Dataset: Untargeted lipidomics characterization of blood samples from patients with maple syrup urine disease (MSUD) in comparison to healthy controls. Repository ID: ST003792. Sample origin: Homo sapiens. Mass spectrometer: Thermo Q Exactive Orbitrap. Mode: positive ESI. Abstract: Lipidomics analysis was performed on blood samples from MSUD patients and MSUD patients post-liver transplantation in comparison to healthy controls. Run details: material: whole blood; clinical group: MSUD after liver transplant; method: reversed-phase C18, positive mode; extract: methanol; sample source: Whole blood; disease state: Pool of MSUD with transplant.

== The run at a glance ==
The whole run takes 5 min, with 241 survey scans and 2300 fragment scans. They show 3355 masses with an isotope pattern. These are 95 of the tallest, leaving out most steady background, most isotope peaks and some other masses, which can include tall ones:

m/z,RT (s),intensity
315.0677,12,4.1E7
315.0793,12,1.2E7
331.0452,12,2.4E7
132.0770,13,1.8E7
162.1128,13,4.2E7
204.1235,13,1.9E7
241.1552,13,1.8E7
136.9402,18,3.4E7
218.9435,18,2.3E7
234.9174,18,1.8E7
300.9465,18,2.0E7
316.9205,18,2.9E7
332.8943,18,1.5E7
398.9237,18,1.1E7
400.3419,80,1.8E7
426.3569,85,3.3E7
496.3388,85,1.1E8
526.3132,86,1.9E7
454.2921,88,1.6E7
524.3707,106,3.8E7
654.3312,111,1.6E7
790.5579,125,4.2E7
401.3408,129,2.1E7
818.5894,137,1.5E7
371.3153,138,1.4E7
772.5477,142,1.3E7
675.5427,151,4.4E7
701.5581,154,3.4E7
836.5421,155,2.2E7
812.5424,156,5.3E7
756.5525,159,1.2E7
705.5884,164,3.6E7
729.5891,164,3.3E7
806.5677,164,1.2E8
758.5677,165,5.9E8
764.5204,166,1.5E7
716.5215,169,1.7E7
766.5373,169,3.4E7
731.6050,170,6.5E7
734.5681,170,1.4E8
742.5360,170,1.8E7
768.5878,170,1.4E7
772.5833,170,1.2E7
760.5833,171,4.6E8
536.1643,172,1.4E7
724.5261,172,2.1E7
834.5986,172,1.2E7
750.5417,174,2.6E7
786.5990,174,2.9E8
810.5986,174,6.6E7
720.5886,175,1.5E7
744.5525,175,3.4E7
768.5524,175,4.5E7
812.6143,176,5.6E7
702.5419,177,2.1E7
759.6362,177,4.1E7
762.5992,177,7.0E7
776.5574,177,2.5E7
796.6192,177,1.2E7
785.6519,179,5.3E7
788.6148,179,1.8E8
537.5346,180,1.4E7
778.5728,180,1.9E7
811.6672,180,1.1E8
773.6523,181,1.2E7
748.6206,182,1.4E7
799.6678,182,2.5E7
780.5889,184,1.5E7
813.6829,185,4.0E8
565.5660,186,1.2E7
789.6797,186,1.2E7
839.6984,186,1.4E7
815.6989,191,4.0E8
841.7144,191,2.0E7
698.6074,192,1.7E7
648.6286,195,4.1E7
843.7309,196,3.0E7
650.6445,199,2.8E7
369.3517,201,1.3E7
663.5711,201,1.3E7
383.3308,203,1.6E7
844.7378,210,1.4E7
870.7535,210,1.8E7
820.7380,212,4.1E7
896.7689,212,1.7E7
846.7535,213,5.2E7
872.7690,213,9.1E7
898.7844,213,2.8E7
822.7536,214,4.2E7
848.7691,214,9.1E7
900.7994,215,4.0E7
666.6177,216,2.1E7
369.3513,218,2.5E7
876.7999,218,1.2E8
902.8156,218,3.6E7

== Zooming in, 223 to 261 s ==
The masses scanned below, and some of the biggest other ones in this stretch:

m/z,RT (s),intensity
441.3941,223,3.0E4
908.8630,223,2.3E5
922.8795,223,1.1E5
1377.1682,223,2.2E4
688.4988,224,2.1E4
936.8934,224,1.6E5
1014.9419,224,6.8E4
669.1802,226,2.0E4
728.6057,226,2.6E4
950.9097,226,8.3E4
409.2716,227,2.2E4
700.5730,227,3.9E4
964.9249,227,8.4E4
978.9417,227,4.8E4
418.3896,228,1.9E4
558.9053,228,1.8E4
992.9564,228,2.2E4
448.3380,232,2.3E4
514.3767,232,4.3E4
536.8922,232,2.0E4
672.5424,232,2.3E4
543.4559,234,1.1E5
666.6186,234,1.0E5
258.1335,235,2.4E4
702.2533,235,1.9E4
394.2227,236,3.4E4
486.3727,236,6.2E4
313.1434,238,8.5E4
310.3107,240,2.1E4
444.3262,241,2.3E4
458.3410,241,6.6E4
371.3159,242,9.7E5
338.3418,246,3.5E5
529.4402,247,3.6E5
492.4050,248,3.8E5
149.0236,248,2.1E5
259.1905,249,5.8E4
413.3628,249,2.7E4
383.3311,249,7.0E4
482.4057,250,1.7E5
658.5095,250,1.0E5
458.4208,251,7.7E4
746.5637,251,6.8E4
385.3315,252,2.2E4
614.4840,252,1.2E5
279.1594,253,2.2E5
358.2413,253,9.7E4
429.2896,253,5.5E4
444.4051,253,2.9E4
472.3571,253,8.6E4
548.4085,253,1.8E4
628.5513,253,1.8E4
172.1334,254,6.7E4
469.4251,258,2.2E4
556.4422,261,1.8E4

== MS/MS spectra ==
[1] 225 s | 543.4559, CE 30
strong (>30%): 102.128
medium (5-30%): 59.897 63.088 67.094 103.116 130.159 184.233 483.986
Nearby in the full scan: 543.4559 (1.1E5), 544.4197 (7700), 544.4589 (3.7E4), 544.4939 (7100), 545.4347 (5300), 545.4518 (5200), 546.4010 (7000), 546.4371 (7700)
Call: Composition C27H63N2O8+; not identified further. This ion alone may not settle the call. Confidence 0.91.
Assigned peaks:
- 102.128 = C6H16N+
- 130.159 = C8H20N+

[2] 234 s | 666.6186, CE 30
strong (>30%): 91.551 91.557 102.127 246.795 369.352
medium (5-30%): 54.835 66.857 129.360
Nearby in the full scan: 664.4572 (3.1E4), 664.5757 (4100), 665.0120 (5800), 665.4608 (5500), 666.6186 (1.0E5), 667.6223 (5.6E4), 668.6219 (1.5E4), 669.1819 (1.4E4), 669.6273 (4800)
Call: Composition C45H80NO2+; not identified further. Some main peaks are unassigned, so the spectrum may be mixed.

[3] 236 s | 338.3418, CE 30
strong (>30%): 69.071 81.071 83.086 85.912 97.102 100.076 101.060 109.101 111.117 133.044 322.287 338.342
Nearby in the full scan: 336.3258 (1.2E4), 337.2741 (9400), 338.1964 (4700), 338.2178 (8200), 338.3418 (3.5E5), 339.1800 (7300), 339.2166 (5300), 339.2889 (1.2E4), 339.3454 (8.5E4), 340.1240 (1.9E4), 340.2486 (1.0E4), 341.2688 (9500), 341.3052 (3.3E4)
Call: Composition C22H44NO+; not identified further. Confidence 0.97.
Chance of each structure for C22H43NO [M+H]+:
- 4-[(Z)-octadec-9-enyl]morpholine, CCCCCCCCC=CCCCCCCCCN1CCOCC1 0.17
- N-butyloctadec-9-enamide, CCCCCCCCC=CCCCCCCCC(=O)NCCCC 0.04
- something else 0.79
Assigned peaks:
- 69.071 = C5H9+
- 81.071 = C6H9+
- 83.086 = C6H11+
- 97.102 = C7H13+
- 100.076 = C5H10NO+
- 109.101 = C8H13+
- 111.117 = C8H15+
- 338.342 = precursor

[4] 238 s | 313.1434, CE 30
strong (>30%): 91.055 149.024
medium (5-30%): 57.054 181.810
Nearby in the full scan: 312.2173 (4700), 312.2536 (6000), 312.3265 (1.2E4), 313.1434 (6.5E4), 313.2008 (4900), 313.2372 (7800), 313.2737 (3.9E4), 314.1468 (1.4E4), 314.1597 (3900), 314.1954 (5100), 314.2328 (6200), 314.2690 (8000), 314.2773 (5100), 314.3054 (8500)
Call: [M+H]+ of C19H20O4: Benzyl butyl phthalate, CCCCOC(=O)c1ccccc1C(=O)OCc1ccccc1, or an isomer much like it. Confidence 0.93. Class: Benzene and substituted derivatives.
Assigned peaks:
- 91.055 = C7H7+
- 149.024 = C8H5O3+

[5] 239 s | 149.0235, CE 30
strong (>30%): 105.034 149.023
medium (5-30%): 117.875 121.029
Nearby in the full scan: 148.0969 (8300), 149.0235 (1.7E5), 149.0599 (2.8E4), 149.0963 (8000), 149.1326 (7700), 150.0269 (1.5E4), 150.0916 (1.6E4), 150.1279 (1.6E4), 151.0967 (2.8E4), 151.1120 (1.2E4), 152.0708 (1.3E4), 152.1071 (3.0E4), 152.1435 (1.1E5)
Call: Composition C8H5O3+; not identified further. May be an in-source fragment. Confidence 0.97.
Assigned peaks:
- 105.034 = C7H5O+
- 121.029 = C7H5O2+
- 149.023 = precursor

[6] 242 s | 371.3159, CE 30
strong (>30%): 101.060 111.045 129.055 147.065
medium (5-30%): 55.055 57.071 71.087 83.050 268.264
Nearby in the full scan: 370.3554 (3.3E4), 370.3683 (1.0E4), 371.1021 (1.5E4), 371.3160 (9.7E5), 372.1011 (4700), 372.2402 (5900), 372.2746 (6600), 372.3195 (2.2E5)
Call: [M+H]+, C22H42O4, CCCCC(CC)COC(=O)CCCCC(=O)OCC(CC)CCCC, Di(2-ethylhexyl) adipate [level 2] Regioisomers cannot be ruled out by MS2.
Assigned peaks:
- 55.055 = C4H7+
- 57.071 = C4H9+ (*CCCC)
- 71.087 = C5H11+
- 83.050 = C5H7O+
- 101.060 = C5H9O2+
- 111.045 = C6H7O2+
- 129.055 = C6H9O3+
- 147.065 = C6H11O4+

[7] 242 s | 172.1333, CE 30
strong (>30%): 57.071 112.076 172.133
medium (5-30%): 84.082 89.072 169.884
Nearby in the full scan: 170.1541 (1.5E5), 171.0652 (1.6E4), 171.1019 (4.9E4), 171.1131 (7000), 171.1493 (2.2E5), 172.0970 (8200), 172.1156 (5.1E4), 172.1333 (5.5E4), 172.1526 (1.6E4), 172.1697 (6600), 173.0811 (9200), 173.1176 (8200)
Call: Composition C9H18NO2+; not identified further. Confidence 0.97.
Assigned peaks:
- 57.071 = C4H9+
- 84.082 = C5H10N+
- 112.076 = C6H10NO+
- 172.133 = precursor

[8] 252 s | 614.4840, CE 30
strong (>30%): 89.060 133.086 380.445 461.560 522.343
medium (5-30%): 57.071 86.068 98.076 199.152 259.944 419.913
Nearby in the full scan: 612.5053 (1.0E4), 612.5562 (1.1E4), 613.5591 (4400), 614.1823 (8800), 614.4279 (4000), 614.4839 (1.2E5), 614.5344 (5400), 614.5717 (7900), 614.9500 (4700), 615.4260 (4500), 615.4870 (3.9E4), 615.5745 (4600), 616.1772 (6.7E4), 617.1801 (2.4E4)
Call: C31H68NO10+; most likely C31H64O10 as [M+NH4]+. No structure assigned.

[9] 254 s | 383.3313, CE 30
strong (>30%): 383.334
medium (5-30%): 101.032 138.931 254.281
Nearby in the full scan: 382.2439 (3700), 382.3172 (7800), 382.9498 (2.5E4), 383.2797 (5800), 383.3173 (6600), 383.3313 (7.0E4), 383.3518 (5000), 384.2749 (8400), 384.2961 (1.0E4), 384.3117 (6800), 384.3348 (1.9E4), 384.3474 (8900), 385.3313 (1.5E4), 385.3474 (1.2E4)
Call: Ion formula probably C27H43O+. This ion alone may not settle the call.

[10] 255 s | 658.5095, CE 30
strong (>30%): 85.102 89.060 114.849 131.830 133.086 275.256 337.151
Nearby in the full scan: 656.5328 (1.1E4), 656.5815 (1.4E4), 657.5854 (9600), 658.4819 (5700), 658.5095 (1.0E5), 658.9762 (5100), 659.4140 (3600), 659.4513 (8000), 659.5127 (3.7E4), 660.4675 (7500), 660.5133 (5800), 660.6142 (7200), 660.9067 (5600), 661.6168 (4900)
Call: C33H72NO11+; most likely C33H68O11 as [M+NH4]+. No structure assigned. Confidence 0.72.
Chance of each structure for C33H68O11 [M+NH4]+:
- C13-Alcohol-10-ethoxylate, CCCCCCCCCCCCCOCCOCCOCCOCCOCCOCCOCCOCCOCCOCCO 0.22
- CCCCCCCOCCOCCOCCOCCOCCOCCOCCOCCOCCOCCOCCCCCC 0.04
- CCCCCCCOCCOCCOCCOCCOCC(O)COCCOCCOCCOCCOCCCCCCC 0.03
- something else 0.71
Assigned peaks:
- 85.102 = C6H13+
- 89.060 = C4H9O2+
- 133.086 = C6H13O3+
- 337.151 = C14H25O9+

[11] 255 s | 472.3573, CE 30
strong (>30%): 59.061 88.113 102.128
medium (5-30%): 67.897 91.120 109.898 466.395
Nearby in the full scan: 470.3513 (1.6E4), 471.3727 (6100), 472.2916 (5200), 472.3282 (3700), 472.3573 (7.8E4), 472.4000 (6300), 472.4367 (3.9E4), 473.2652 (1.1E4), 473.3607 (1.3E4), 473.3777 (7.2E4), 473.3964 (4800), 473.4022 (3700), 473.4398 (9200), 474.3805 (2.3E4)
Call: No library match. No formula scored well. Small ions: 102.128 C6H16N+, 88.113 C5H14N+, 59.061 C2H7N2+.

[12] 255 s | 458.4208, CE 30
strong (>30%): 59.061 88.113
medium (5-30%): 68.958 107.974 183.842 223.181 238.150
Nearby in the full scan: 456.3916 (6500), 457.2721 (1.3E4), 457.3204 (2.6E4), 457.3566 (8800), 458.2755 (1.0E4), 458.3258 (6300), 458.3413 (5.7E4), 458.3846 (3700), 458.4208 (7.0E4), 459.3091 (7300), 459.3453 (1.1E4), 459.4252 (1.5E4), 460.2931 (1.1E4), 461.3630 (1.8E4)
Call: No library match. No formula scored well. Small ions: 88.113 C5H14N+, 59.061 C2H7N2+. The spectrum may be mixed.

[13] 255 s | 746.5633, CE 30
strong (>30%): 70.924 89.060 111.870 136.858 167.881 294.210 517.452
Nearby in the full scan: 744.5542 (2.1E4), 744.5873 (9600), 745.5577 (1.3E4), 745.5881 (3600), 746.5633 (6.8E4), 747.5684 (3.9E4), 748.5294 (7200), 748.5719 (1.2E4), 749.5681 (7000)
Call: Ion formula probably C37H80NO13+. A better scan would help confirm this. Some main peaks are unassigned, so the spectrum may be mixed.

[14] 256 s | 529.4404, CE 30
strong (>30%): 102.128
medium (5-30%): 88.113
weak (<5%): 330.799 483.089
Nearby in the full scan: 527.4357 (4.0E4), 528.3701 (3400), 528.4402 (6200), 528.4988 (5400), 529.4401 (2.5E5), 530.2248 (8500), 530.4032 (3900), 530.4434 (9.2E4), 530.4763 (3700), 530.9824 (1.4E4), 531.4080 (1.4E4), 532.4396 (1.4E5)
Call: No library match. Tentative formulas, best first: C30H61N2O3S+, score 0.15. Small ions: 102.128 C6H16N+, 88.113 C5H14N+.

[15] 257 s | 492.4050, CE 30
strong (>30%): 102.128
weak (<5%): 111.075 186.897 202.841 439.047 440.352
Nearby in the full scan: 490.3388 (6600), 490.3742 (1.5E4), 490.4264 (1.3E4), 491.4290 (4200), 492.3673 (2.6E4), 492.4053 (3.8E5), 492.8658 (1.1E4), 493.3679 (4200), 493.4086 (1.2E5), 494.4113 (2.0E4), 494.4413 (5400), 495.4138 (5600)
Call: Ion formula probably C30H54NO4+. A better scan would help confirm this. Confidence 0.69.
Assigned peaks:
- 102.128 = C6H16N+

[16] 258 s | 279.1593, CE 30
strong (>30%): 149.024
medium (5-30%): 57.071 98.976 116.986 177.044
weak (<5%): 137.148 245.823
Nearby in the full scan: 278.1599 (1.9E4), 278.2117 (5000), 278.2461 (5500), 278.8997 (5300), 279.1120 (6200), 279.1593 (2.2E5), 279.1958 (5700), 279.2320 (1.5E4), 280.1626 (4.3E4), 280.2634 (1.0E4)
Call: C16H23O4+; most likely C16H22O4 as [M+H]+. No structure assigned. Confidence 0.98. Class: Benzene and substituted derivatives.
Assigned peaks:
- 57.071 = C4H9+
- 149.024 = C8H5O3+

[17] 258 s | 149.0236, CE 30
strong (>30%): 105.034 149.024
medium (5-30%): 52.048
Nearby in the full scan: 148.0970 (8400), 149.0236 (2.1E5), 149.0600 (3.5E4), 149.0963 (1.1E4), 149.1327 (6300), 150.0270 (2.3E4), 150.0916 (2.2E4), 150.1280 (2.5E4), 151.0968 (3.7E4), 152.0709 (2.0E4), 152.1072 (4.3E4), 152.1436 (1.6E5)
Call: Composition C8H5O3+; not identified further. A better scan would help confirm this. Confidence 0.95.
Assigned peaks:
- 105.034 = C7H5O+
- 149.024 = precursor

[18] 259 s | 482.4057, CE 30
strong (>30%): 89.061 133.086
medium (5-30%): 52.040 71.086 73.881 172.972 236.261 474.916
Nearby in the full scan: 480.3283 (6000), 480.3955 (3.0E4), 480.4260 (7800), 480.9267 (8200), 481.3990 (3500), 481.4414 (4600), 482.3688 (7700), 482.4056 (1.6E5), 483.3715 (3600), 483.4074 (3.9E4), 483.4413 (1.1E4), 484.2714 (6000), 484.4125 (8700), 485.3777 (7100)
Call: Tentatively CCCCCCCCCCCCCOCCOCCOCCOCCOCCOCCO or a related isomer (C25H52O7, [M+NH4]+). Confidence 0.51. Class: Organooxygen compounds.
Chance of each structure for C25H52O7 [M+NH4]+:
- CCCCCCCCCCCCCOCCOCCOCCOCCOCCOCCO 0.32
- CC(C)CCCCCCCCCCOCCOCCOCCOCCOCCOCCO 0.04
- something else 0.64
Assigned peaks:
- 71.086 = C5H11+

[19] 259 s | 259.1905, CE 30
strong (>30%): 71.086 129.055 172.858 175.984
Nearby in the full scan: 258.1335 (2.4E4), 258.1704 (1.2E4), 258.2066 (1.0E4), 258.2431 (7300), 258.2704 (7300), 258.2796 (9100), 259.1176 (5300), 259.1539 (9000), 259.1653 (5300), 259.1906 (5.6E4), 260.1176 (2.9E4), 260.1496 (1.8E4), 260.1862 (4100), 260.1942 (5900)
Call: Ion formula probably C14H27O4+. Confidence 0.73.
Chance of each structure for C14H26O4 [M+H]+:
- 1-O-ethyl 4-O-(6-methylheptyl) butanedioate, CCOC(=O)CCC(=O)OCCCCCC(C)C (in silico) 0.06
- Diisobutyl adipate, CC(C)COC(=O)CCCCC(=O)OCC(C)C 0.05
- dibutyladipate, CCCCOC(=O)CCCCC(=O)OCCCC 0.04
- 6-octoxy-6-oxohexanoic acid, CCCCCCCCOC(=O)CCCCC(=O)O 0.03
- something else 0.82
Assigned peaks:
- 71.086 = C5H11+
- 129.055 = C6H9O3+

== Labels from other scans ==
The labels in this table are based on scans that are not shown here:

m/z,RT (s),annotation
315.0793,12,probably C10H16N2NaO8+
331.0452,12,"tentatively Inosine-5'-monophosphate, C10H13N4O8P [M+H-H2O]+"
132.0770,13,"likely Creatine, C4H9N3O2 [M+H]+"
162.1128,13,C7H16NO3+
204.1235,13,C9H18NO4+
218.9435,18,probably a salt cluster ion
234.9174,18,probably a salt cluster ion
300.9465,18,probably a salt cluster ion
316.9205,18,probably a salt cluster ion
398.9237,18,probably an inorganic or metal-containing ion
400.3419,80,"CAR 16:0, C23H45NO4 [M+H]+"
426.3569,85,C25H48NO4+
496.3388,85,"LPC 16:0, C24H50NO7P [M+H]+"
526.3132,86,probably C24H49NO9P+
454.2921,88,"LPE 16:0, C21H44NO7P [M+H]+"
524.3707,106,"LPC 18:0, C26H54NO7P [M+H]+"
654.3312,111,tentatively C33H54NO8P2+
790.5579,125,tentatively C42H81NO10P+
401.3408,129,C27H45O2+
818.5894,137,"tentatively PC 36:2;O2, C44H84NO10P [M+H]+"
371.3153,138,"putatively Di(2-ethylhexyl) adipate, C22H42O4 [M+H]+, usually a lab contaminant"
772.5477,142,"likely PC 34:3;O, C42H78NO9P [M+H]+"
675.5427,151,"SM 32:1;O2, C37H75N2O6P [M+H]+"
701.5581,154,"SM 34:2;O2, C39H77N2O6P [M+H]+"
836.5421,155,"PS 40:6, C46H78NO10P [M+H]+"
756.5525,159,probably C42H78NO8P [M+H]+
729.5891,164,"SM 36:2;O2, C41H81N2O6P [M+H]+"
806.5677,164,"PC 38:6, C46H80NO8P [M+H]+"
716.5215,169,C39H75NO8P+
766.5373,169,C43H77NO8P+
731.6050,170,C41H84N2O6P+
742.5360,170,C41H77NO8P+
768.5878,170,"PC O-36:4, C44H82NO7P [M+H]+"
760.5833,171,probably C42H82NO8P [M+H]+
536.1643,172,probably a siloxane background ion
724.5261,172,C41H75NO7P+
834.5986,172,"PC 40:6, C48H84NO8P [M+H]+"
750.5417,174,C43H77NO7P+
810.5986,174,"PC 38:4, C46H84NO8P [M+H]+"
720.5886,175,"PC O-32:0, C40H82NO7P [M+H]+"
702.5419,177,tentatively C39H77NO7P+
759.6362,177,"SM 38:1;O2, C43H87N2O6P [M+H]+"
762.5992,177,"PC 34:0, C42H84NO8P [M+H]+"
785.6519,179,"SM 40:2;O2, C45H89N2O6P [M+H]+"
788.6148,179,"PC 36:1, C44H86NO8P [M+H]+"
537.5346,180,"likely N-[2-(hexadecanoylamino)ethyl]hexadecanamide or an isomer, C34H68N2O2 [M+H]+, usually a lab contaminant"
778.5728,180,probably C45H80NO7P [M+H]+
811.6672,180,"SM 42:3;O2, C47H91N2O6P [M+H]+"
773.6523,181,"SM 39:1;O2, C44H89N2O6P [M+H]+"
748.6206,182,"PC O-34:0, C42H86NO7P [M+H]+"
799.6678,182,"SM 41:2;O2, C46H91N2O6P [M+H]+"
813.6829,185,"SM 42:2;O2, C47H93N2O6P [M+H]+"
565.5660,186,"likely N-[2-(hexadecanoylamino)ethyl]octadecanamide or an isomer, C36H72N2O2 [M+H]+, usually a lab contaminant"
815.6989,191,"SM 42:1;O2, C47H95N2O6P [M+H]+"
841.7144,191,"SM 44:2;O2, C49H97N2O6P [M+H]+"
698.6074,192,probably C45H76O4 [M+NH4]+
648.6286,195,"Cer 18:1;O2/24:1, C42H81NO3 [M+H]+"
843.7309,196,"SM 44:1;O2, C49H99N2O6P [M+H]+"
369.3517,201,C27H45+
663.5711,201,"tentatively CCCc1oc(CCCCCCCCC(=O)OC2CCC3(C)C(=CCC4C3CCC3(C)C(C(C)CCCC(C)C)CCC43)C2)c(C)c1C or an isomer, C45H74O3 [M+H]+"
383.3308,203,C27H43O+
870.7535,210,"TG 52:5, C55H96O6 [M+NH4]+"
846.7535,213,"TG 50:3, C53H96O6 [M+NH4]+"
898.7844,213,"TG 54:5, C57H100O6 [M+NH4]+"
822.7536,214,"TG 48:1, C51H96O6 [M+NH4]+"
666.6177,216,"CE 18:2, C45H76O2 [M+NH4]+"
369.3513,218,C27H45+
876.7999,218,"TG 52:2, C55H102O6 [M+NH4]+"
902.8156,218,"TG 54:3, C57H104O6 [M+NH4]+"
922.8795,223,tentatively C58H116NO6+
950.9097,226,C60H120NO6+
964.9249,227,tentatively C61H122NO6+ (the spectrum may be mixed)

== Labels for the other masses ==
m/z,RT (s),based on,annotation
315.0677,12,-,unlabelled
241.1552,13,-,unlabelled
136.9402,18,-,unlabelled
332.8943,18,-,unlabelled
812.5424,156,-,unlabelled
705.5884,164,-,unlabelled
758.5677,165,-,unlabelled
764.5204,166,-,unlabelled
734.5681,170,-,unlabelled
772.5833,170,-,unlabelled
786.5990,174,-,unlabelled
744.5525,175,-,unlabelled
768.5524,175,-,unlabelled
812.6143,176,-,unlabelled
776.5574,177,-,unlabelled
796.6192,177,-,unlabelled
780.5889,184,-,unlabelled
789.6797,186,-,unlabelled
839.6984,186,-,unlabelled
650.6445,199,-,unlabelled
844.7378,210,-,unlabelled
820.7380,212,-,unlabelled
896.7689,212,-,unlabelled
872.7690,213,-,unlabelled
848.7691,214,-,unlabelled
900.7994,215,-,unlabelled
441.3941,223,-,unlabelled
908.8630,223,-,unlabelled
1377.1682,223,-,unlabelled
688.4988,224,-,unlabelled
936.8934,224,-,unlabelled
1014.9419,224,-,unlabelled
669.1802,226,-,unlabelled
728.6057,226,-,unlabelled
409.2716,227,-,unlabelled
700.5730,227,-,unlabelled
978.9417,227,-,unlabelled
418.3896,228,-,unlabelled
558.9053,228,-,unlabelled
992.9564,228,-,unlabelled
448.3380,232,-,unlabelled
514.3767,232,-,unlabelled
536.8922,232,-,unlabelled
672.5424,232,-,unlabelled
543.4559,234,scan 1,probably C27H63N2O8+
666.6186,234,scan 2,probably C45H80NO2+ (the spectrum may be mixed)
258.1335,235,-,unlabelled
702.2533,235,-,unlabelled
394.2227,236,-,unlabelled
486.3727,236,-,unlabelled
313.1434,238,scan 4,"Benzyl butyl phthalate or an isomer, C19H20O4 [M+H]+, usually a lab contaminant"
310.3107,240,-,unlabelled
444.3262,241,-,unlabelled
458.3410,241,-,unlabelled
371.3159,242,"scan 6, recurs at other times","putatively Di(2-ethylhexyl) adipate, C22H42O4 [M+H]+, usually a lab contaminant (perhaps background, or a peak's tail)"
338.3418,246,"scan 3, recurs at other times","C22H44NO+ (perhaps background, or a peak's tail)"
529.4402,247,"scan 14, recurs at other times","unlabelled (perhaps background, or a peak's tail)"
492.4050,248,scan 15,tentatively C30H54NO4+
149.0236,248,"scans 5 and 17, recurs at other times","C8H5O3+ (perhaps background, or a peak's tail)"
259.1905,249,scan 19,tentatively C14H27O4+
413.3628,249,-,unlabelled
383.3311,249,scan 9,tentatively C27H43O+
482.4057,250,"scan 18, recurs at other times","tentatively CCCCCCCCCCCCCOCCOCCOCCOCCOCCOCCO or an isomer, C25H52O7 [M+NH4]+, usually a lab contaminant (perhaps background, or a peak's tail)"
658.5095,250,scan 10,probably C33H68O11 [M+NH4]+
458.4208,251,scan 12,unlabelled
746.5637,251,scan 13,tentatively C37H80NO13+ (the spectrum may be mixed)
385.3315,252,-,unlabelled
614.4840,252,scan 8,probably C31H64O10 [M+NH4]+
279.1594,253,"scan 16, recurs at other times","probably C16H22O4 [M+H]+ (perhaps background, or a peak's tail)"
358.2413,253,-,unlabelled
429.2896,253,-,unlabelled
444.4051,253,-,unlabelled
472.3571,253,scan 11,unlabelled
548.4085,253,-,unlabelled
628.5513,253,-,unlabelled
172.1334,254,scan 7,C9H18NO2+
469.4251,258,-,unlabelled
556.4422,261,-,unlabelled